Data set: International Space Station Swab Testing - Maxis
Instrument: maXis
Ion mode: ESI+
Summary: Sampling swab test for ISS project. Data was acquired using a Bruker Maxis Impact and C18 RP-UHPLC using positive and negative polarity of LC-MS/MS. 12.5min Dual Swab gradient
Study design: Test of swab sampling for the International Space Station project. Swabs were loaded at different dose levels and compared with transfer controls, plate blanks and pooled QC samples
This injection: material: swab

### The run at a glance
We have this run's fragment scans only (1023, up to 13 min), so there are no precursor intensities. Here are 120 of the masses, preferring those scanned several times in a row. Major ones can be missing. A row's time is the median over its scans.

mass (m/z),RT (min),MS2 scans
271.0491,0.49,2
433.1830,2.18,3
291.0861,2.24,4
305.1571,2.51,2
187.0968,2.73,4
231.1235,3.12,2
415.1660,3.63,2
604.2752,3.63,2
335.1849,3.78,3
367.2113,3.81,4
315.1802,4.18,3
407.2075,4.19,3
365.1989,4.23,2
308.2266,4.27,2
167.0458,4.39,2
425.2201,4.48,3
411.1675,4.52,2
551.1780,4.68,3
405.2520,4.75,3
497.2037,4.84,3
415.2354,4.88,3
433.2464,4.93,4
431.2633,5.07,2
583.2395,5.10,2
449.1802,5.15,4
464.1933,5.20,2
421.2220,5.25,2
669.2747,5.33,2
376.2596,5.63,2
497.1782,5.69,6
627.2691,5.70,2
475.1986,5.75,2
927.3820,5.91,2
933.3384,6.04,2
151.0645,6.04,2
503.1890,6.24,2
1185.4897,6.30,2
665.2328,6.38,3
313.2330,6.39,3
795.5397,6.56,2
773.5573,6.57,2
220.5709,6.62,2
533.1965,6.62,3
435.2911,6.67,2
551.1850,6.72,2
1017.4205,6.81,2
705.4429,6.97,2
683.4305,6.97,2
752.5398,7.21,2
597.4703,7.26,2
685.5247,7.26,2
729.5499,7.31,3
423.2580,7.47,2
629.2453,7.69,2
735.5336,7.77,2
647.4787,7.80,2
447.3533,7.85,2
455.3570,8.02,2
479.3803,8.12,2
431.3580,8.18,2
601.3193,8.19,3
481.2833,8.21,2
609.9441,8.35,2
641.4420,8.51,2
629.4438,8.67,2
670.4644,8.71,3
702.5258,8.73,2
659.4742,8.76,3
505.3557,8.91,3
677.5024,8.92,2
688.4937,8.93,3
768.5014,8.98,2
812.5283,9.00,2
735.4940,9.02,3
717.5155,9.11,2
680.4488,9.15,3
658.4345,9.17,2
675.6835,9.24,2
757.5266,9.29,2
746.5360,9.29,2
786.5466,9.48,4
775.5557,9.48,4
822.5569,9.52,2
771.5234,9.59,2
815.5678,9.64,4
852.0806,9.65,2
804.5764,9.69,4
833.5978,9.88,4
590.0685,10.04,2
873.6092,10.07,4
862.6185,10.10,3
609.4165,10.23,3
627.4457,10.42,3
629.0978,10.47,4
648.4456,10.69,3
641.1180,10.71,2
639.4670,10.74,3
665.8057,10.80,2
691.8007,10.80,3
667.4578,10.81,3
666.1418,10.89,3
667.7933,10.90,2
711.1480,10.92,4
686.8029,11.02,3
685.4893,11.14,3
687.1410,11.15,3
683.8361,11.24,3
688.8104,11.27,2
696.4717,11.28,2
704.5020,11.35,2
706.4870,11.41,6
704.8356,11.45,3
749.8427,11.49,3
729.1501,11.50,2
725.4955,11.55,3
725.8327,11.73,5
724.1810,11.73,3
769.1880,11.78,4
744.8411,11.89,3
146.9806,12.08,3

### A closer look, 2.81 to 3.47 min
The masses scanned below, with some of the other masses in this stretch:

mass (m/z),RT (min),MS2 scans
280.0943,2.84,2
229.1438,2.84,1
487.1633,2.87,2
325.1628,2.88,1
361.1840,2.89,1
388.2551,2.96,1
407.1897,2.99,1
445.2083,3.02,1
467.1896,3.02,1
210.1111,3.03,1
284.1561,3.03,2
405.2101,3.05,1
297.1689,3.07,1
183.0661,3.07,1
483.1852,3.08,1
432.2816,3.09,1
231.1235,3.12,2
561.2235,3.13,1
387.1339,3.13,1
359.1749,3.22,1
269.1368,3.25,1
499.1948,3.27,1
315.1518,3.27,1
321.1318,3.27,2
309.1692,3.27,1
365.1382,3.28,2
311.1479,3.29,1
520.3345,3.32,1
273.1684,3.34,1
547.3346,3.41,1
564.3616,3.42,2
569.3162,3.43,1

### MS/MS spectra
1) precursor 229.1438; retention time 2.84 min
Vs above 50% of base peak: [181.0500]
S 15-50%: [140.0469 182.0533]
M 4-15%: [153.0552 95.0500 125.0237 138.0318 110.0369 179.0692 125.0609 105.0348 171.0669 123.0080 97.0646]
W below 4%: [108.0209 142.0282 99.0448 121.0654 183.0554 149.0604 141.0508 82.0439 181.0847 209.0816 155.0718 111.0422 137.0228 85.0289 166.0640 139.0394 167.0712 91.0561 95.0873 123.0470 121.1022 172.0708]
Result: Best ion formula, uncertain: C12H21O4+. This scan alone may not settle the call. Much of the strong signal is not assigned to this ion.

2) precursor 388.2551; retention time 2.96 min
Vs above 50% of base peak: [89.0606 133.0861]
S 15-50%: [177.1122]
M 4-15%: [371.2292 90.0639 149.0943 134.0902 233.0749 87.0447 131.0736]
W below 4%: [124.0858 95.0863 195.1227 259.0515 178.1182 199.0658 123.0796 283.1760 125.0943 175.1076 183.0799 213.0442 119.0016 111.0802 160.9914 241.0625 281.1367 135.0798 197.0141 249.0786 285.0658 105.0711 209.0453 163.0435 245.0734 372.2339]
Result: Likely Octaethylene glycol, OCCOCCOCCOCCOCCOCCOCCOCCO (C16H34O9, [M+NH4]+). Estimated probability 0.85.
Chance of each structure for C16H34O9 [M+NH4]+:
- Octaethylene glycol, OCCOCCOCCOCCOCCOCCOCCOCCO: 0.85
- not listed: 0.15
Peaks:
- 87.0447 C4H7O2+
- 89.0606 C4H9O2+
- 133.0861 C6H13O3+
- 177.1122 C8H17O4+
- 371.2292 C16H35O9+ (loss of NH3)

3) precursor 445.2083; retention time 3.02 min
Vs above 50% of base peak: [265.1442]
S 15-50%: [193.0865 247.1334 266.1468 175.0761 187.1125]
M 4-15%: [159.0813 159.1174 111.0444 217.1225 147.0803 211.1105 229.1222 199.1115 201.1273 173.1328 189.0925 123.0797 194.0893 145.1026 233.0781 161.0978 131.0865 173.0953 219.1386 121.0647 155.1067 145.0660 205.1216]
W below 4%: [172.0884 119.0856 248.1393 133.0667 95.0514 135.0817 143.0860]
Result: Tentatively dihydrophaseic acid 4-O-glucoside, CC(C=CC1(O)C2(C)COC1(C)CC(OC1OC(CO)C(O)C(O)C1O)C2)=CC(=O)O or a related isomer (C21H32O10, [M+H]+). Estimated probability 0.68.
Peaks:
- 111.0444 C6H7O2+
- 121.0647 C8H9O+
- 123.0797 C8H11O+
- 131.0865 C10H11+
- 145.0660 C10H9O+
- 145.1026 C11H13+
- 147.0803 C10H11O+
- 155.1067 C9H15O2+
- 159.0813 C11H11O+
- 159.1174 C12H15+
- 161.0978 C11H13O+
- 173.0953 C12H13O+
- 173.1328 C13H17+
- 175.0761 C11H11O2+
- 187.1125 C13H15O+
- 189.0925 C12H13O2+
- 193.0865 C11H13O3+
- 199.1115 C14H15O+
- 201.1273 C14H17O+
- 205.1216 C13H17O2+
- 211.1105 C15H15O+
- 217.1225 C14H17O2+
- 219.1386 C14H19O2+
- 229.1222 C15H17O2+
- 247.1334 C15H19O3+ (loss of C6H14O7)
- 265.1442 C15H21O4+ (loss of C6H12O6)

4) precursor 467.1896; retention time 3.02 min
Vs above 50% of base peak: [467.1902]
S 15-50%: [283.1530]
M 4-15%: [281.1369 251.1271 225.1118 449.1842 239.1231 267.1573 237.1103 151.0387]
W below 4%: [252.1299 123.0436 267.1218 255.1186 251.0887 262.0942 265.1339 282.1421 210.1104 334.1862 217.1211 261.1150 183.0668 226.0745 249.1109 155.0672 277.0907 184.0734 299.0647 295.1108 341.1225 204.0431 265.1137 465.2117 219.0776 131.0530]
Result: Elutes with scan 3, and the two masses fit one molecule, C21H32O10, as [M+H]+ there and [M+Na]+ here. Tentatively dihydrophaseic acid 4-O-glucoside, CC(C=CC1(O)C2(C)COC1(C)CC(OC1OC(CO)C(O)C(O)C1O)C2)=CC(=O)O or a related isomer (C21H32O10, [M+Na]+). This ion alone may not settle the call. Estimated probability 0.66.
Peaks:
- 155.0672 C6H12NaO3+
- 183.0668 C9H11O4+
- 237.1103 C11H18NaO4+
- 261.1150 C15H17O4+
- 449.1842 C21H30NaO9+ (loss of H2O)
- 467.1902 C21H32NaO10+ precursor

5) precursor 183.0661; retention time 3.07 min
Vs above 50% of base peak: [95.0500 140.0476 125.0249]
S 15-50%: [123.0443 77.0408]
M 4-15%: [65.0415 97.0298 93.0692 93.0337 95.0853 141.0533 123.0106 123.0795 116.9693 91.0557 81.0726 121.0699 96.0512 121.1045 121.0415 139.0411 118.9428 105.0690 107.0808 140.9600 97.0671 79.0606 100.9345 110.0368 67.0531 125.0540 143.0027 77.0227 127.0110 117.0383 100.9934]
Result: Tentatively Syringaldehyde, COc1cc(C=O)cc(OC)c1O or a related isomer (C9H10O4, [M+H]+). Estimated probability 0.59.
Chance of each structure for C9H10O4 [M+H]+:
- Syringaldehyde, COc1cc(C=O)cc(OC)c1O: 0.36
- not listed: 0.64
Peaks:
- 67.0531 C5H7+ (loss of C4H4O4)
- 77.0227 C2H5O3+ (loss of C7H6O)
- 77.0408 C6H5+ (loss of C3H6O4)
- 91.0557 C7H7+ (loss of C2H4O4)
- 93.0337 C6H5O+ (loss of C3H6O3)
- 93.0692 C7H9+ (loss of C2H2O4)
- 95.0500 C6H7O+ (loss of C3H4O3)
- 95.0853 C7H11+ (loss of C2O4)
- 97.0298 C5H5O2+ (loss of C4H6O2)
- 97.0671 C6H9O+ (loss of C3H2O3)
- 105.0690 C8H9+ (loss of CH2O4)
- 123.0443 C7H7O2+ (loss of C2H4O2)
- 125.0249 C6H5O3+ (loss of C3H6O)
- 139.0411 C7H7O3+ (loss of C2H4O)

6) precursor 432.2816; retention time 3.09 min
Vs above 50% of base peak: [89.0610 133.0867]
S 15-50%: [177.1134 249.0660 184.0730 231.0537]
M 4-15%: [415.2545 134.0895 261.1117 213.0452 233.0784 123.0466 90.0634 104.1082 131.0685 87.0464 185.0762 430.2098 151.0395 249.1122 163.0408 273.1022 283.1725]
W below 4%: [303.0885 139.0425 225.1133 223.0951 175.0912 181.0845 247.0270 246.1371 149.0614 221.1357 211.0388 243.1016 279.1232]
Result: Likely Nonaethylene glycol, OCCOCCOCCOCCOCCOCCOCCOCCOCCO (C18H38O10, [M+NH4]+). Estimated probability 0.85.
Chance of each structure for C18H38O10 [M+NH4]+:
- Nonaethylene glycol, OCCOCCOCCOCCOCCOCCOCCOCCOCCO: 0.85
- not listed: 0.15
Peaks:
- 87.0464 C4H7O2+
- 89.0610 C4H9O2+
- 123.0466 C7H7O2+
- 133.0867 C6H13O3+
- 151.0395 C8H7O3+
- 163.0408 C9H7O3+
- 177.1134 C8H17O4+
- 415.2545 C18H39O10+ (loss of NH3)

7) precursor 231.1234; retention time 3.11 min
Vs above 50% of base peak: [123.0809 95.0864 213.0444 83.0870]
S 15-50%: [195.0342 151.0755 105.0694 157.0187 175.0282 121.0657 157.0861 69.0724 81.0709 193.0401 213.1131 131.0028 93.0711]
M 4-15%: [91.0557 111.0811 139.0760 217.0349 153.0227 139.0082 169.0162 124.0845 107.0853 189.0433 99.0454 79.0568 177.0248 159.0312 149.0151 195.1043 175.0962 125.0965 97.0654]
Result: Best ion formula, uncertain: C11H19O5+. This ion alone may not settle the call. Estimated probability 0.78.
Peaks:
- 81.0709 C6H9+ (loss of C5H10O5)
- 83.0870 C6H11+ (loss of C5H8O5)
- 91.0557 C7H7+
- 93.0711 C7H9+ (loss of C4H10O5)
- 95.0864 C7H11+ (loss of C4H8O5)
- 97.0654 C6H9O+ (loss of C5H10O4)
- 99.0454 C5H7O2+ (loss of C6H12O3)
- 105.0694 C8H9+
- 107.0853 C8H11+ (loss of C3H8O5)
- 111.0811 C7H11O+ (loss of C4H8O4)
- 121.0657 C8H9O+
- 123.0809 C8H11O+ (loss of C3H8O4)
- 125.0965 C8H13O+ (loss of C3H6O4)
- 139.0760 C8H11O2+ (loss of C3H8O3)
- 151.0755 C9H11O2+
- 157.0861 C8H13O3+ (loss of C3H6O2)
- 159.0312 C6H7O5+ (loss of C5H12)
- 175.0962 C8H15O4+ (loss of C3H4O)
- 195.1043 C11H15O3+ (loss of 2 H2O)
- 213.1131 C11H17O4+ (loss of H2O)

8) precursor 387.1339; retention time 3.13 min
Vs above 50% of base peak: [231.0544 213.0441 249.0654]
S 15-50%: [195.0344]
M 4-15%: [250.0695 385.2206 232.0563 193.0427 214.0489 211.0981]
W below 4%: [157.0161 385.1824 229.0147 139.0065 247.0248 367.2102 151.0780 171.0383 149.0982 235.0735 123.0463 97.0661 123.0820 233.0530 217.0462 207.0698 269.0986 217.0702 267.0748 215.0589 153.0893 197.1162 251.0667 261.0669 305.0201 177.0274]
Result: Likely metal adduct ion. Estimated probability 0.60.

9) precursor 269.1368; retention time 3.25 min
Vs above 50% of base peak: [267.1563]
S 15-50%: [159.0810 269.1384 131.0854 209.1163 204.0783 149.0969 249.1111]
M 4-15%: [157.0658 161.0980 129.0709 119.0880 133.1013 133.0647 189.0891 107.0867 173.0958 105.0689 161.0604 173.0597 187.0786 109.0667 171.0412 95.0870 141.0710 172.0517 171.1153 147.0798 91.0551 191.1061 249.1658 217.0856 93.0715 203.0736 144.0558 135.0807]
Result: Best ion formula, uncertain: C14H21O5+. This scan alone may not settle the call. Estimated probability 0.66.
Peaks:
- 91.0551 C7H7+ (loss of C7H14O5)
- 93.0715 C7H9+ (loss of C7H12O5)
- 95.0870 C7H11+ (loss of C7H10O5)
- 105.0689 C8H9+ (loss of C6H12O5)
- 107.0867 C8H11+ (loss of C6H10O5)
- 109.0667 C7H9O+ (loss of C7H12O4)
- 129.0709 C10H9+
- 131.0854 C10H11+ (loss of C4H10O5)
- 133.0647 C9H9O+ (loss of C5H12O4)
- 133.1013 C10H13+ (loss of C4H8O5)
- 135.0807 C9H11O+ (loss of C5H10O4)
- 141.0710 C11H9+
- 147.0798 C10H11O+ (loss of C4H10O4)
- 149.0969 C10H13O+ (loss of C4H8O4)
- 157.0658 C11H9O+
- 159.0810 C11H11O+
- 161.0980 C11H13O+ (loss of C3H8O4)
- 173.0597 C11H9O2+
- 173.0958 C12H13O+
- 191.1061 C12H15O2+ (loss of C2H6O3)
- 203.0736 C12H11O3+
- 209.1163 C12H17O3+ (loss of C2H4O2)
- 217.0856 C13H13O3+
- 269.1384 C14H21O5+ precursor

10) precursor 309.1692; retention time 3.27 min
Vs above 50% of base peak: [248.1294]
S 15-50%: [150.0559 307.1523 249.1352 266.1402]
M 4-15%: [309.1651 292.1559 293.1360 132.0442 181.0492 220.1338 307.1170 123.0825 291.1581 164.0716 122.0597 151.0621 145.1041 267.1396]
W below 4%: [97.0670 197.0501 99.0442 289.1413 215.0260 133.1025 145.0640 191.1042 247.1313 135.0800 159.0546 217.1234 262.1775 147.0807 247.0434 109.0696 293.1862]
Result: Probably not a sample metabolite as such: calcium adduct ion, CaC11H29N2O5+. Estimated probability 0.59.

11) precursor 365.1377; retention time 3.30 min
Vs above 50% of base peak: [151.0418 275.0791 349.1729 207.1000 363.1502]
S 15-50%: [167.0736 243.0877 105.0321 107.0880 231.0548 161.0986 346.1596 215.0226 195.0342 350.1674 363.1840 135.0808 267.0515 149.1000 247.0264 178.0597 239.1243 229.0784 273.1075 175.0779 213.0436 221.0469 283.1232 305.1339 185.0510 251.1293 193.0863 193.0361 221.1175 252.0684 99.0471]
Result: The ion is C20H22NaO5+. This ion alone may not settle the call. Much of the strong signal is not assigned to this ion.

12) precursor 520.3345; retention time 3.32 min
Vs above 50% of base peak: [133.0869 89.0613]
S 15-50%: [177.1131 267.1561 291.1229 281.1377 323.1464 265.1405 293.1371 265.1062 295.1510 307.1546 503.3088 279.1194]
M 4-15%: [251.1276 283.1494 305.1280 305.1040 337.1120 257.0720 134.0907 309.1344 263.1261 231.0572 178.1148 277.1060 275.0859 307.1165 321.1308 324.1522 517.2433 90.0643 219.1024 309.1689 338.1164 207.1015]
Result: Likely undecaethylene glycol, OCCOCCOCCOCCOCCOCCOCCOCCOCCOCCOCCO (C22H46O12, [M+NH4]+). Estimated probability 0.82.
Chance of each structure for C22H46O12 [M+NH4]+:
- undecaethylene glycol, OCCOCCOCCOCCOCCOCCOCCOCCOCCOCCOCCO: 0.82
- CCOC(O)COCCOCCOCCOCCOCCOCCOCCOCCOCCO: 0.11
- not listed: 0.07
Peaks:
- 89.0613 C4H9O2+
- 133.0869 C6H13O3+
- 177.1131 C8H17O4+
- 207.1015 C12H15O3+
- 219.1024 C13H15O3+
- 251.1276 C14H19O4+
- 263.1261 C15H19O4+
- 265.1062 C14H17O5+
- 277.1060 C15H17O5+
- 281.1377 C15H21O5+
- 503.3088 C22H47O12+ (loss of NH3)

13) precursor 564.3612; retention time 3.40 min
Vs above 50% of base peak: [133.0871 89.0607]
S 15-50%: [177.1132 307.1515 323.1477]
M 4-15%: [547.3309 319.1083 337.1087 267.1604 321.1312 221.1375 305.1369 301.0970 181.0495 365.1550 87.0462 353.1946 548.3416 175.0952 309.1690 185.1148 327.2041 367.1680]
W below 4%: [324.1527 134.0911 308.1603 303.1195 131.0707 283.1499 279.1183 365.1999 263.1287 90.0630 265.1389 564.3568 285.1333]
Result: Likely dodecaethylene glycol, OCCOCCOCCOCCOCCOCCOCCOCCOCCOCCOCCOCCO (C24H50O13, [M+NH4]+). Estimated probability 0.79.
Chance of each structure for C24H50O13 [M+NH4]+:
- dodecaethylene glycol, OCCOCCOCCOCCOCCOCCOCCOCCOCCOCCOCCOCCO: 0.79
- not listed: 0.21
Peaks:
- 87.0462 C4H7O2+
- 89.0607 C4H9O2+
- 133.0871 C6H13O3+
- 177.1132 C8H17O4+
- 181.0495 C9H9O4+
- 221.1375 C10H21O5+
- 267.1604 C15H23O4+
- 327.2041 C14H31O8+
- 547.3309 C24H51O13+ (loss of NH3)
- 564.3568 C24H54NO13+ precursor

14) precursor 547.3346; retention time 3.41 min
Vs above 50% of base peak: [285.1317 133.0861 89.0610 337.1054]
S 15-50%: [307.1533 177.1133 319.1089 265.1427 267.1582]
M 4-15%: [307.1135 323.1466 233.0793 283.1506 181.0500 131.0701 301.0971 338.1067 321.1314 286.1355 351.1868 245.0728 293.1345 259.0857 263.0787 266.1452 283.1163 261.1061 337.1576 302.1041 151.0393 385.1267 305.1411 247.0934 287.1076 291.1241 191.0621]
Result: Appears at about the same time as scan 13, and the two masses fit one molecule, C24H50O13, as [M+NH4]+ there and [M+H]+ here. Likely dodecaethylene glycol, OCCOCCOCCOCCOCCOCCOCCOCCOCCOCCOCCOCCO (C24H50O13, [M+H]+). Estimated probability 0.75. Class: Organooxygen compounds.
Chance of each structure for C24H50O13 [M+H]+:
- dodecaethylene glycol, OCCOCCOCCOCCOCCOCCOCCOCCOCCOCCOCCOCCO: 0.75
- not listed: 0.25
Peaks:
- 89.0610 C4H9O2+
- 131.0701 C6H11O3+
- 133.0861 C6H13O3+
- 151.0393 C8H7O3+
- 177.1133 C8H17O4+
- 181.0500 C9H9O4+
- 233.0793 C13H13O4+
- 263.0787 C10H15O8+
- 265.1427 C15H21O4+
- 267.1582 C15H23O4+
- 283.1506 C22H19+
- 291.1241 C16H19O5+

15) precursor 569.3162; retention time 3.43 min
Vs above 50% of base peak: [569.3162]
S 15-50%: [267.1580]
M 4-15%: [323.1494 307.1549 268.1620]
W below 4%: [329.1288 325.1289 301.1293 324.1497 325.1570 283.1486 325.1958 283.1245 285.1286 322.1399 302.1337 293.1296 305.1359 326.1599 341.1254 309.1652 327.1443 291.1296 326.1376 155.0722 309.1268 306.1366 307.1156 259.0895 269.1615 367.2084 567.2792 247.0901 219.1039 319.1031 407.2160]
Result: Elutes with scan 13, and together they fit one molecule, C24H50O13, as [M+NH4]+ there and [M+Na]+ here. [M+Na]+ of C24H50O13; best candidate, uncertain: dodecaethylene glycol, OCCOCCOCCOCCOCCOCCOCCOCCOCCOCCOCCOCCO. This ion alone may not settle the call. Estimated probability 0.59.

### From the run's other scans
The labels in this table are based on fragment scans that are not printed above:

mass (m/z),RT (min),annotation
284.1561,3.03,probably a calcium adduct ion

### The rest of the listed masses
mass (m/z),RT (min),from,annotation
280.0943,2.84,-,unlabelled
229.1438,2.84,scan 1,tentatively C12H21O4+ (the spectrum may be mixed)
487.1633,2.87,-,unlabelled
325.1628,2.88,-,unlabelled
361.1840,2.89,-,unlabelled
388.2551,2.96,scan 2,"likely Octaethylene glycol, C16H34O9 [M+NH4]+, usually a lab contaminant"
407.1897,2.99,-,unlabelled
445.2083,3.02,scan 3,"tentatively dihydrophaseic acid 4-O-glucoside or an isomer, C21H32O10 [M+H]+"
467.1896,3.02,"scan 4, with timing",probably [M+Na]+ of the molecule that gives 445.2083 (tentatively dihydrophaseic acid 4-O-glucoside or an isomer)
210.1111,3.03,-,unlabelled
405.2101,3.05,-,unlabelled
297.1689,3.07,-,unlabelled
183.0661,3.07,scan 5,"tentatively Syringaldehyde or an isomer, C9H10O4 [M+H]+"
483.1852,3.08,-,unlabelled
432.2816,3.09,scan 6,"likely Nonaethylene glycol, C18H38O10 [M+NH4]+, usually a lab contaminant"
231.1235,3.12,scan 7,tentatively C11H19O5+
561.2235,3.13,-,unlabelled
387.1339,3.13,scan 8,probably a metal adduct ion
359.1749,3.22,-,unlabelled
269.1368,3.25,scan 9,tentatively C14H21O5+
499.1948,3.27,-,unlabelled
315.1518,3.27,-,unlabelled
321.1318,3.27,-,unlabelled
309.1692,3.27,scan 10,probably a calcium adduct ion
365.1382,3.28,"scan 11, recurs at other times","probably C20H22NaO5+ (the spectrum may be mixed) (perhaps background, or a peak's tail)"
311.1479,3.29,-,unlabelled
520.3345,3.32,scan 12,"likely undecaethylene glycol, C22H46O12 [M+NH4]+, usually a lab contaminant"
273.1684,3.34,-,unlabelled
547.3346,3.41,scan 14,"likely dodecaethylene glycol, C24H50O13 [M+H]+, usually a lab contaminant"
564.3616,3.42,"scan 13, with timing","probably [M+NH4]+ of the molecule that gives 547.3346 (likely dodecaethylene glycol), usually a lab contaminant"
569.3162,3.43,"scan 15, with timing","probably [M+Na]+ of the molecule that gives 547.3346 (likely dodecaethylene glycol), usually a lab contaminant"

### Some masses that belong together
- At 3.02 min, 2 masses probably come from one molecule, tentatively dihydrophaseic acid 4-O-glucoside or an isomer (C21H32O10): 445.2083 [M+H]+ and 467.1896 [M+Na]+.
- At 3.41 min, 3 masses probably come from one molecule, likely dodecaethylene glycol (C24H50O13), usually a lab contaminant: 547.3346 [M+H]+, 569.3162 [M+Na]+ and 564.3616 [M+NH4]+.